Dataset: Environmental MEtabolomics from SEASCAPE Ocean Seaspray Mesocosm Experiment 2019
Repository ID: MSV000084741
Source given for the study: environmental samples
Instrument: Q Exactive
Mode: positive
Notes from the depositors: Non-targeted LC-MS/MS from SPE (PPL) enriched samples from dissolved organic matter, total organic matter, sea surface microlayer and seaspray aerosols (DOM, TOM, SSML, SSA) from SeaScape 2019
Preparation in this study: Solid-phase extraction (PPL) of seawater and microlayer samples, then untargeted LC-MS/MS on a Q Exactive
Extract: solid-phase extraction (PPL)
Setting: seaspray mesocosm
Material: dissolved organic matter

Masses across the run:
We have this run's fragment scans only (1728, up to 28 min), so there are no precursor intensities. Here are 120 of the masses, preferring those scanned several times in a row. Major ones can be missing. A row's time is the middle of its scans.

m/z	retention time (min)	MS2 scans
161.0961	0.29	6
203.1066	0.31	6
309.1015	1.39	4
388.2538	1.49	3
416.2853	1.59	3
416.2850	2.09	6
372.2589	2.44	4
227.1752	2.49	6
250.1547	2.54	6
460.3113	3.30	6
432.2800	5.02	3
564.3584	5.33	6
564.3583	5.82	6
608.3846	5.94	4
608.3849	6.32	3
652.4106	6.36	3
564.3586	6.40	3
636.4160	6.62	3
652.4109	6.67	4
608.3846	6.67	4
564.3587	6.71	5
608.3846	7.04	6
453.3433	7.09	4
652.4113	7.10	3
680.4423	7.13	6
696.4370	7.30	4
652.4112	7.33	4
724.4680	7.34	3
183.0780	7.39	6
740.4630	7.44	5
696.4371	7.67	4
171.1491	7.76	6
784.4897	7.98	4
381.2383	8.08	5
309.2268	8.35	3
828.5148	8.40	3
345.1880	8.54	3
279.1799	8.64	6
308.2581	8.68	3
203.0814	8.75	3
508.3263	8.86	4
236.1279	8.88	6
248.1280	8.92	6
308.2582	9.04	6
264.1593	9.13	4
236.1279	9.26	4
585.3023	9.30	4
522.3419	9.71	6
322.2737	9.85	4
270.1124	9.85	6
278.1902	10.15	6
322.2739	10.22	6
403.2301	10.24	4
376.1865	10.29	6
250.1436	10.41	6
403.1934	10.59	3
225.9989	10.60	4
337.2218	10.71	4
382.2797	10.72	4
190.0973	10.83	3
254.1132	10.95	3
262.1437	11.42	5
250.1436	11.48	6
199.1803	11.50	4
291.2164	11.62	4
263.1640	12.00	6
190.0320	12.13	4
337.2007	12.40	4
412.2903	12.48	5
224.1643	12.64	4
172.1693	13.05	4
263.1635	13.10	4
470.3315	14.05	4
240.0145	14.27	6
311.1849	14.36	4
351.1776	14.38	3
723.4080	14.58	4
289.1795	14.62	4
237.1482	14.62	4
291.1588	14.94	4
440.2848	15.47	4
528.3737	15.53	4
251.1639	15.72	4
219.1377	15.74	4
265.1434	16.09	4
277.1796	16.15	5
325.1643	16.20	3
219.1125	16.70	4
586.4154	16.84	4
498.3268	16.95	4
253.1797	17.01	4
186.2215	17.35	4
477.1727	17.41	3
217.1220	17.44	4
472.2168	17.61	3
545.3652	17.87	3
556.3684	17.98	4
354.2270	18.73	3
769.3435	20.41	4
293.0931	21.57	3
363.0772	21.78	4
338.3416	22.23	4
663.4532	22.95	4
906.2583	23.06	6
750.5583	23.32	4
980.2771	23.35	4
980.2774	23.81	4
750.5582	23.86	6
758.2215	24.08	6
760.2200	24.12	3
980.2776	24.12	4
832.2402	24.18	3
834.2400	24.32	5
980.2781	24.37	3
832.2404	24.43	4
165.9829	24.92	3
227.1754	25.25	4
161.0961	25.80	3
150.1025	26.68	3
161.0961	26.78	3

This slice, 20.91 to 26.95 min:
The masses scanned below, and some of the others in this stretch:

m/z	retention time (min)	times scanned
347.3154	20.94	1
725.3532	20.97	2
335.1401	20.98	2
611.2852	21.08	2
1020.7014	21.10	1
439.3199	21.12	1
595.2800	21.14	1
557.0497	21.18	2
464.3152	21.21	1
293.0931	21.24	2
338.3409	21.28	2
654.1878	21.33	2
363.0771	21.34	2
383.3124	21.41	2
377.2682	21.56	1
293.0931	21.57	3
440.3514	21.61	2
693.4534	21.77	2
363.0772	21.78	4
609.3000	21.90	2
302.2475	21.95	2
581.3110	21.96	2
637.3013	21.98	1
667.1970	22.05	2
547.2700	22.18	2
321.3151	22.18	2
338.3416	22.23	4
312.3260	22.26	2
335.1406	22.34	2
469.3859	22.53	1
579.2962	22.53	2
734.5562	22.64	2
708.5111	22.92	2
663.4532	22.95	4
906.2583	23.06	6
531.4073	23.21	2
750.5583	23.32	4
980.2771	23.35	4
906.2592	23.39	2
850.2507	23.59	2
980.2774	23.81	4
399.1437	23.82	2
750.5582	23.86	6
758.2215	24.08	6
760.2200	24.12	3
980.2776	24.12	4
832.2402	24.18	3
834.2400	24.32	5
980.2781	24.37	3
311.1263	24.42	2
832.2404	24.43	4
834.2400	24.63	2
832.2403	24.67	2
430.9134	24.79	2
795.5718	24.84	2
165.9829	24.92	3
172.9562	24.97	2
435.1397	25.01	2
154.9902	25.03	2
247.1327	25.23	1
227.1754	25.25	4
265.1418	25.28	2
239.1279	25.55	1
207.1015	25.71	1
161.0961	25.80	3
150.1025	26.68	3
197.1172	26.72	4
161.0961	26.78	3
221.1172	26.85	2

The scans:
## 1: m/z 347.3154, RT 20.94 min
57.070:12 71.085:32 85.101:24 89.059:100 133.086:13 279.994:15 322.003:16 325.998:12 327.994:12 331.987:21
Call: Tentatively 2-[2-(2-tetradecoxyethoxy)ethoxy]ethanol, CCCCCCCCCCCCCCOCCOCCOCCO or a related isomer (C20H42O4, [M+H]+). Confidence 0.52. Class: Organooxygen compounds.
Fragment ions: 57.070 C4H9+; 71.085 C5H11+; 85.101 C6H13+
Ranked candidates for C20H42O4 [M+H]+: 2-[2-(2-tetradecoxyethoxy)ethoxy]ethanol, CCCCCCCCCCCCCCOCCOCCOCCO: 0.42; none of these: 0.58

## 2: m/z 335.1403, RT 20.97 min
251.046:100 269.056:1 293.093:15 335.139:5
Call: Likely formula C18H23O4P ([M+H]+, ion C18H24O4P+). Confidence 0.98.
Fragment ions: 251.046 C12H12O4P+ (loss of C6H12); 293.093 C15H18O4P+ (loss of C3H6); 335.139 precursor
Ranked candidates for C18H23O4P [M+H]+: bis(2-propan-2-ylphenyl) hydrogen phosphate, CC(C)c1ccccc1OP(=O)(O)Oc1ccccc1C(C)C: 0.06; bis(4-propan-2-ylphenyl) hydrogen phosphate, CC(C)c1ccc(OP(=O)(O)Oc2ccc(C(C)C)cc2)cc1: 0.06; bis(3-propan-2-ylphenyl) hydrogen phosphate, CC(C)c1cccc(OP(=O)(O)Oc2cccc(C(C)C)c2)c1: 0.06; none of these: 0.82

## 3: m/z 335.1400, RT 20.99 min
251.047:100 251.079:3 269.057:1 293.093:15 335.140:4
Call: Likely formula C18H23O4P ([M+H]+, ion C18H24O4P+). Confidence 0.98. Class: Organic phosphoric acids and derivatives.
Fragment ions: 251.047 C12H12O4P+ (loss of C6H12); 293.093 C15H18O4P+ (loss of C3H6); 335.140 precursor
Ranked candidates for C18H23O4P [M+H]+: bis(2-propan-2-ylphenyl) hydrogen phosphate, CC(C)c1ccccc1OP(=O)(O)Oc1ccccc1C(C)C: 0.06; bis(4-propan-2-ylphenyl) hydrogen phosphate, CC(C)c1ccc(OP(=O)(O)Oc2ccc(C(C)C)cc2)cc1: 0.06; bis(3-propan-2-ylphenyl) hydrogen phosphate, CC(C)c1cccc(OP(=O)(O)Oc2cccc(C(C)C)c2)c1: 0.06; none of these: 0.82

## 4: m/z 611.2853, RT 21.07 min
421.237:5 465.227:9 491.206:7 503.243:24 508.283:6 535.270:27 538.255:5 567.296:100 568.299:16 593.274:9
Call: Likely formula C35H38N4O6 ([M+H]+, ion C35H39N4O6+). Confidence 0.96.
Fragment ions: 465.227 C29H29N4O2+ (loss of C6H10O4); 491.206 C30H27N4O3+ (loss of C5H12O3); 535.270 C33H35N4O3+ (loss of C2H4O3); 567.296 C34H39N4O4+ (loss of CO2); 593.274 C35H37N4O5+ (loss of H2O)
Ranked candidates for C35H38N4O6 [M+H]+: CCC1c2cc3[nH]c4c(c3C)C(=O)C(C(=O)O)c4c3nc(cc4[nH]c(cc(n2)C1C)c(C(C)=O)c4C)C(C)C3CCC(=O)OC: 0.19; CCC1c2cc3[nH]c4c(c3C)C(=O)C(C(=O)OC)c4c3nc(cc4[nH]c(cc(n2)C1C)c(C(C)=O)c4C)C(C)C3CCC(=O)O: 0.04; none of these: 0.77

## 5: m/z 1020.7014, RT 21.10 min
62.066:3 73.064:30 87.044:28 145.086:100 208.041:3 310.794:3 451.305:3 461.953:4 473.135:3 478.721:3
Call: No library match. No confident formula. Small ions: 145.086 C7H13O3+, 87.044 C4H7O2+, 73.064 C4H9O+.

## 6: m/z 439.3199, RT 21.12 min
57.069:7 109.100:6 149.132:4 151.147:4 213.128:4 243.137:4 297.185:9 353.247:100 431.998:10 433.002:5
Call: Composition C29H43O3+; not identified further. Confidence 0.97.
Fragment ions: 57.069 C4H9+; 109.100 C8H13+; 243.137 C16H19O2+ (loss of C13H24O); 297.185 C20H25O2+ (loss of C9H18O); 353.247 C24H33O2+ (loss of C5H10O)

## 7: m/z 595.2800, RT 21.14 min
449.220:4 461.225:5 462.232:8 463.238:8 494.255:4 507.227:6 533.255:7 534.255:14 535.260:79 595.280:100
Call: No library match. No confident formula. Neutral losses: C2H4O2 to 535.260, C5H8O4 to 463.238.

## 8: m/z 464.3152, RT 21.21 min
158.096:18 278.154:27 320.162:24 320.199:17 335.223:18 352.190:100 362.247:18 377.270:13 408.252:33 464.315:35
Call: Composition C30H42NO3+; not identified further. Confidence 0.92.
Fragment ions: 158.096 C11H12N+; 278.154 C19H20NO+ (loss of C11H22O2); 335.223 C23H29NO+•; 352.190 C22H26NO3+ (loss of C8H16); 362.247 C25H32NO+ (loss of C5H10O2); 377.270 C26H35NO+•; 408.252 C26H34NO3+ (loss of C4H8); 464.315 precursor

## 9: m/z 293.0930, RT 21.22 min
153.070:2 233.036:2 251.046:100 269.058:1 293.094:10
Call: Likely formula C15H17O4P ([M+H]+, ion C15H18O4P+). Confidence 0.99. Class: Organic phosphoric acids and derivatives.
Fragment ions: 251.046 C12H12O4P+ (loss of C3H6); 293.094 precursor
Ranked candidates for C15H17O4P [M+H]+: Isopropyl diphenyl phosphate, CC(C)OP(=O)(Oc1ccccc1)Oc1ccccc1: 0.22; none of these: 0.78

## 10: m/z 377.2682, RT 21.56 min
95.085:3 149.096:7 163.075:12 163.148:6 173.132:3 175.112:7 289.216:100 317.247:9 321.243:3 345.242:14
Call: Tentative composition C23H37O4+. Confidence 0.84.
Fragment ions: 149.096 C10H13O+; 163.075 C10H11O2+; 163.148 C12H19+; 175.112 C12H15O+; 289.216 C19H29O2+ (loss of C4H8O2); 317.247 C21H33O2+ (loss of C2H4O2); 345.242 C22H33O3+ (loss of CH4O)

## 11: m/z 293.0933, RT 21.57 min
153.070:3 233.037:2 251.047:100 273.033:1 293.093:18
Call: Likely formula C15H17O4P ([M+H]+, ion C15H18O4P+). Confidence 0.99.
Fragment ions: 251.047 C12H12O4P+ (loss of C3H6); 293.093 precursor
Ranked candidates for C15H17O4P [M+H]+: Isopropyl diphenyl phosphate, CC(C)OP(=O)(Oc1ccccc1)Oc1ccccc1: 0.22; none of these: 0.78

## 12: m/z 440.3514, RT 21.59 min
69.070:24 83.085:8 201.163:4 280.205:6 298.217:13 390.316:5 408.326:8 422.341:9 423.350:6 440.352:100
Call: Composition C29H46NO2+; not identified further. Confidence 0.93.
Fragment ions: 69.070 C5H9+; 83.085 C6H11+; 201.163 C15H21+; 280.205 C20H26N+ (loss of C9H20O2); 298.217 C20H28NO+ (loss of C9H18O); 408.326 C28H42NO+ (loss of CH4O); 422.341 C29H44NO+ (loss of H2O); 423.350 C29H45NO+•; 440.352 precursor

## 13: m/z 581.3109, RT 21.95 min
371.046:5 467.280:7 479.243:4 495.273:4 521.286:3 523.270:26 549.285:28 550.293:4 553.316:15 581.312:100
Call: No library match. No confident formula. Neutral losses: CO to 553.316, CH4O to 549.285.

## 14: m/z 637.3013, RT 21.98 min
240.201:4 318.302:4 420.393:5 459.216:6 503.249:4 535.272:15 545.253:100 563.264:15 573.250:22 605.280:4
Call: Likely formula C37H40N4O6 ([M+H]+, ion C37H41N4O6+). Confidence 0.94.
Fragment ions: 535.272 C35H37NO4+•; 545.253 C34H33N4O3+ (loss of C3H8O3); 563.264 C34H35N4O4+ (loss of C3H6O2)
Ranked candidates for C37H40N4O6 [M+H]+: C=Cc1c(C)c2cc3nc(c(CC(=O)OC)c4[nH]c(cc5nc(cc1[nH]2)C(C)=C5CC)c(C)c4C(=O)OC)C(CCC(=O)OC)=C3C (in silico): 0.08; C=Cc1cc2cc3[nH]c(cc4nc(cc5nc(cc1[nH]2)C(C)=C5CCC(=O)OC)C(CCC(=O)OC)=C4C)c(C)c3CCC(=O)OC: 0.03; none of these: 0.89

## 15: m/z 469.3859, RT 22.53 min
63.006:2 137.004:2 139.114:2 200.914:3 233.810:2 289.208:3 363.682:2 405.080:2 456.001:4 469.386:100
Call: Composition C26H54NaO5+; not identified further. This ion alone may not settle the call.

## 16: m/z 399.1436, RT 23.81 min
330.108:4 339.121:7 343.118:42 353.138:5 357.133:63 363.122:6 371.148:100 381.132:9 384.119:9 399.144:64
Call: Composition C22H23O7+; not identified further. Confidence 0.99.
Fragment ions: 339.121 C20H19O5+ (loss of C2H4O2); 343.118 C19H19O6+ (loss of C3H4O); 353.138 C21H21O5+ (loss of CH2O2); 357.133 C20H21O6+ (loss of C2H2O); 363.122 C22H19O5+ (loss of 2 H2O); 371.148 C21H23O6+ (loss of CO); 381.132 C22H21O6+ (loss of H2O); 399.144 precursor

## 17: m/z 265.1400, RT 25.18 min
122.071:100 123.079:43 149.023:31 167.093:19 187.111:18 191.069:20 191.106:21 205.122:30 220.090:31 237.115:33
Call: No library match. No confident formula. Small ions: 167.093 C7H11N4O+, 122.071 C6H8N3+.

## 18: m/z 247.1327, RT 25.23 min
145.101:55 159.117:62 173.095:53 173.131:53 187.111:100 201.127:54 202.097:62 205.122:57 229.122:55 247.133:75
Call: Composition C15H19O3+; not identified further. Confidence 1.00.
Fragment ions: 145.101 C11H13+ (loss of C4H6O3); 159.117 C12H15+ (loss of C3H4O3); 173.095 C12H13O+ (loss of C3H6O2); 173.131 C13H17+ (loss of C2H2O3); 187.111 C13H15O+ (loss of C2H4O2); 201.127 C14H17O+ (loss of CH2O2); 205.122 C13H17O2+ (loss of C2H2O); 229.122 C15H17O2+ (loss of H2O); 247.133 precursor

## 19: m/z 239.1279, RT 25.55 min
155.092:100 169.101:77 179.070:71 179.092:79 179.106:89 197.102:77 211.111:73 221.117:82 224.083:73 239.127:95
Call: Tentative composition C13H19O4+.

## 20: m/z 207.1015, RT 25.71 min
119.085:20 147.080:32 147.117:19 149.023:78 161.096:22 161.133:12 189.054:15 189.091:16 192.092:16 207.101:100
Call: Composition C12H15O3+; not identified further. Confidence 1.00.
Fragment ions: 119.085 C9H11+ (loss of C3H4O3); 147.080 C10H11O+ (loss of C2H4O2); 149.023 C8H5O3+ (loss of C4H10); 161.096 C11H13O+ (loss of CH2O2); 189.091 C12H13O2+ (loss of H2O); 207.101 precursor

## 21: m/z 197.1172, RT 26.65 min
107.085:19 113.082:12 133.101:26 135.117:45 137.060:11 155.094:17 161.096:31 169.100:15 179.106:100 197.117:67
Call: Level 3: C11H16O3 | [M+H]+ | Loliolide or isomer | CC1(C)CC(O)CC2(C)OC(=O)C=C12.
Fragment ions: 107.085 C8H11+ (loss of C3H6O3); 133.101 C10H13+ (loss of CH2O2 + H2O); 135.117 C10H15+ (loss of CH2O3); 137.060 C8H9O2+ (loss of C3H8O); 161.096 C11H13O+ (loss of 2 H2O); 179.106 C11H15O2+ (loss of H2O); 197.117 precursor

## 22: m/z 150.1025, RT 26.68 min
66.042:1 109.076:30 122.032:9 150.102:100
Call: Composition C8H12N3+; not identified further. Confidence 0.99.
Fragment ions: 109.076 C6H9N2+ (loss of C2H3N); 150.102 precursor

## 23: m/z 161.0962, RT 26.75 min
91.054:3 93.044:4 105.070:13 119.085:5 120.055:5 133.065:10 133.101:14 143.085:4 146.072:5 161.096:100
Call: Composition C11H13O+; not identified further. Confidence 1.00.
Fragment ions: 91.054 C7H7+ (loss of C4H6O); 105.070 C8H9+ (loss of C3H4O); 119.085 C9H11+ (loss of C2H2O); 133.065 C9H9O+ (loss of C2H4); 133.101 C10H13+ (loss of CO); 143.085 C11H11+ (loss of H2O); 146.072 C10H10O+•; 161.096 precursor

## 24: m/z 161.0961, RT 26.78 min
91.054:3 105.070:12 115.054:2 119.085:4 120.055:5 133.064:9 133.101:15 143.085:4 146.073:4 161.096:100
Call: Composition C11H13O+; not identified further. Confidence 1.00.
Fragment ions: 91.054 C7H7+ (loss of C4H6O); 105.070 C8H9+ (loss of C3H4O); 115.054 C9H7+ (loss of C2H6O); 119.085 C9H11+ (loss of C2H2O); 133.064 C9H9O+ (loss of C2H4); 133.101 C10H13+ (loss of CO); 143.085 C11H11+ (loss of H2O); 146.073 C10H10O+•; 161.096 precursor

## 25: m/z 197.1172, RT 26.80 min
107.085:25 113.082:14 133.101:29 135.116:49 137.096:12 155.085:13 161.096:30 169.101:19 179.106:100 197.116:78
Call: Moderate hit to Loliolide, CC1(C)CC(O)CC2(C)OC(=O)C=C12; C11H16O3 as [M+H]+. The formula is firmer than the structure.
Fragment ions: 107.085 C8H11+ (loss of C3H6O3); 133.101 C10H13+ (loss of CH2O2 + H2O); 135.116 C10H15+ (loss of CH2O3); 137.096 C9H13O+ (loss of C2H4O2); 161.096 C11H13O+ (loss of 2 H2O); 179.106 C11H15O2+ (loss of H2O); 197.116 precursor

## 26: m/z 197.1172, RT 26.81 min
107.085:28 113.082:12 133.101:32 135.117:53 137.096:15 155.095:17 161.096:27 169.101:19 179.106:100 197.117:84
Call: Level 3: C11H16O3 | [M+H]+ | Loliolide or isomer | CC12CC(O)CC(C)(C)C1=CC(=O)O2.
Fragment ions: 107.085 C8H11+ (loss of C3H6O3); 133.101 C10H13+ (loss of CH2O2 + H2O); 135.117 C10H15+ (loss of CH2O3); 137.096 C9H13O+ (loss of C2H4O2); 161.096 C11H13O+ (loss of 2 H2O); 179.106 C11H15O2+ (loss of H2O); 197.117 precursor

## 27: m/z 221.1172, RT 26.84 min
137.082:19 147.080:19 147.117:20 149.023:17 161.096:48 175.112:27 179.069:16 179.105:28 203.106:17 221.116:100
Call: Composition C13H17O3+; not identified further. Confidence 1.00.
Fragment ions: 147.080 C10H11O+ (loss of C3H6O2); 147.117 C11H15+ (loss of C2H2O3); 149.023 C8H5O3+ (loss of C5H12); 161.096 C11H13O+ (loss of C2H4O2); 175.112 C12H15O+ (loss of CH2O2); 179.069 C10H11O3+ (loss of C3H6); 203.106 C13H15O2+ (loss of H2O); 221.116 precursor

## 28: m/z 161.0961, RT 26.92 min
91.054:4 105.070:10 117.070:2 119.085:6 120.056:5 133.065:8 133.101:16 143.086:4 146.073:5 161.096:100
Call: Composition C11H13O+; not identified further. Confidence 1.00.
Fragment ions: 91.054 C7H7+ (loss of C4H6O); 105.070 C8H9+ (loss of C3H4O); 117.070 C9H9+ (loss of C2H4O); 119.085 C9H11+ (loss of C2H2O); 120.056 C8H8O+•; 133.065 C9H9O+ (loss of C2H4); 133.101 C10H13+ (loss of CO); 143.086 C11H11+ (loss of H2O); 146.073 C10H10O+•; 161.096 precursor

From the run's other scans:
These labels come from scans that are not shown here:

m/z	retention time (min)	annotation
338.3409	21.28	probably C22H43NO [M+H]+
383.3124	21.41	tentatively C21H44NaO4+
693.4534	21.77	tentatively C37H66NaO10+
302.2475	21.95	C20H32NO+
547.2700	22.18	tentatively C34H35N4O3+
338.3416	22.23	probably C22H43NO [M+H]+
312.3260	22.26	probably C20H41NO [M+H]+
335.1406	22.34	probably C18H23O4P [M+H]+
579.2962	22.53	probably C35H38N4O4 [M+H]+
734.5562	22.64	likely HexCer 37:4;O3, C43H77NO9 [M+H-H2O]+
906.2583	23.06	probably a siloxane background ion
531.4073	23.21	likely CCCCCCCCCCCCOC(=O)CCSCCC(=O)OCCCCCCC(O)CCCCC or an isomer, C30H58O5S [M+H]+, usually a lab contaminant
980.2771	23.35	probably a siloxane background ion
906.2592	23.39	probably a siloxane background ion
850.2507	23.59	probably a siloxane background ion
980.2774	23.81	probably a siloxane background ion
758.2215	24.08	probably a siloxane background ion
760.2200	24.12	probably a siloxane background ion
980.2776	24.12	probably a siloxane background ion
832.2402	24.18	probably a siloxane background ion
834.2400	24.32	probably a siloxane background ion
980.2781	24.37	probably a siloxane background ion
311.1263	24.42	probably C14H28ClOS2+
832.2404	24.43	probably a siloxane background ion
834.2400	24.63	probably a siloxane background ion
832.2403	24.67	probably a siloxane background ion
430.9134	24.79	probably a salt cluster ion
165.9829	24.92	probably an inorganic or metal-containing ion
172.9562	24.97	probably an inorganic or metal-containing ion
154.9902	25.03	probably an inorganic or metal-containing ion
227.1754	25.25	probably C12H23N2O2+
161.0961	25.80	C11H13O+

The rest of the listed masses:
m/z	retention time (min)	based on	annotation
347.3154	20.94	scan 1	tentatively 2-[2-(2-tetradecoxyethoxy)ethoxy]ethanol or an isomer, C20H42O4 [M+H]+, usually a lab contaminant
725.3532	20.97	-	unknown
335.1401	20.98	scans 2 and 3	probably C18H23O4P [M+H]+
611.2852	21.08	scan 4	probably C35H38N4O6 [M+H]+
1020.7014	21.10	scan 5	unknown
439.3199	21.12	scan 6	C29H43O3+
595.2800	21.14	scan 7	unknown
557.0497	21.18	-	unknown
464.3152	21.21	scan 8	C30H42NO3+
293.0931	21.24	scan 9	probably C15H17O4P [M+H]+
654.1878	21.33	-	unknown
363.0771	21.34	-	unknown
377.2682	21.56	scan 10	tentatively C23H37O4+
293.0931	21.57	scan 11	probably C15H17O4P [M+H]+
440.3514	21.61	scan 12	C29H46NO2+
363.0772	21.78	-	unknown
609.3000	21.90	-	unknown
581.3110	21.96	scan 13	unknown
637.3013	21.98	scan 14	probably C37H40N4O6 [M+H]+
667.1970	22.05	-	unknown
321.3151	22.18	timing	probably [M+H-NH3]+ of the molecule that gives 338.3416 (C22H43NO)
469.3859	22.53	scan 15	probably C26H54NaO5+
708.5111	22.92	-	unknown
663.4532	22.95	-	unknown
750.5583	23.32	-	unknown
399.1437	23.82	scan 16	C22H23O7+
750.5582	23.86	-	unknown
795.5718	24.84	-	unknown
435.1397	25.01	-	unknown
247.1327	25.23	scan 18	C15H19O3+
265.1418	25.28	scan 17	unknown
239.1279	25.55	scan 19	tentatively C13H19O4+
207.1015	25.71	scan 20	C12H15O3+
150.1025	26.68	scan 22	C8H12N3+
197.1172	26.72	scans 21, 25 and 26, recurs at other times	tentatively Loliolide or an isomer, C11H16O3 [M+H]+ (perhaps background, or a peak's tail)
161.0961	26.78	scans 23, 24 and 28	C11H13O+
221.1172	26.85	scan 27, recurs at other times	C13H17O3+ (perhaps background, or a peak's tail)

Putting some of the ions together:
- At 22.23 min, 2 masses probably come from one molecule, C22H43NO: 338.3416 [M+H]+ and 321.3151 [M+H-NH3]+.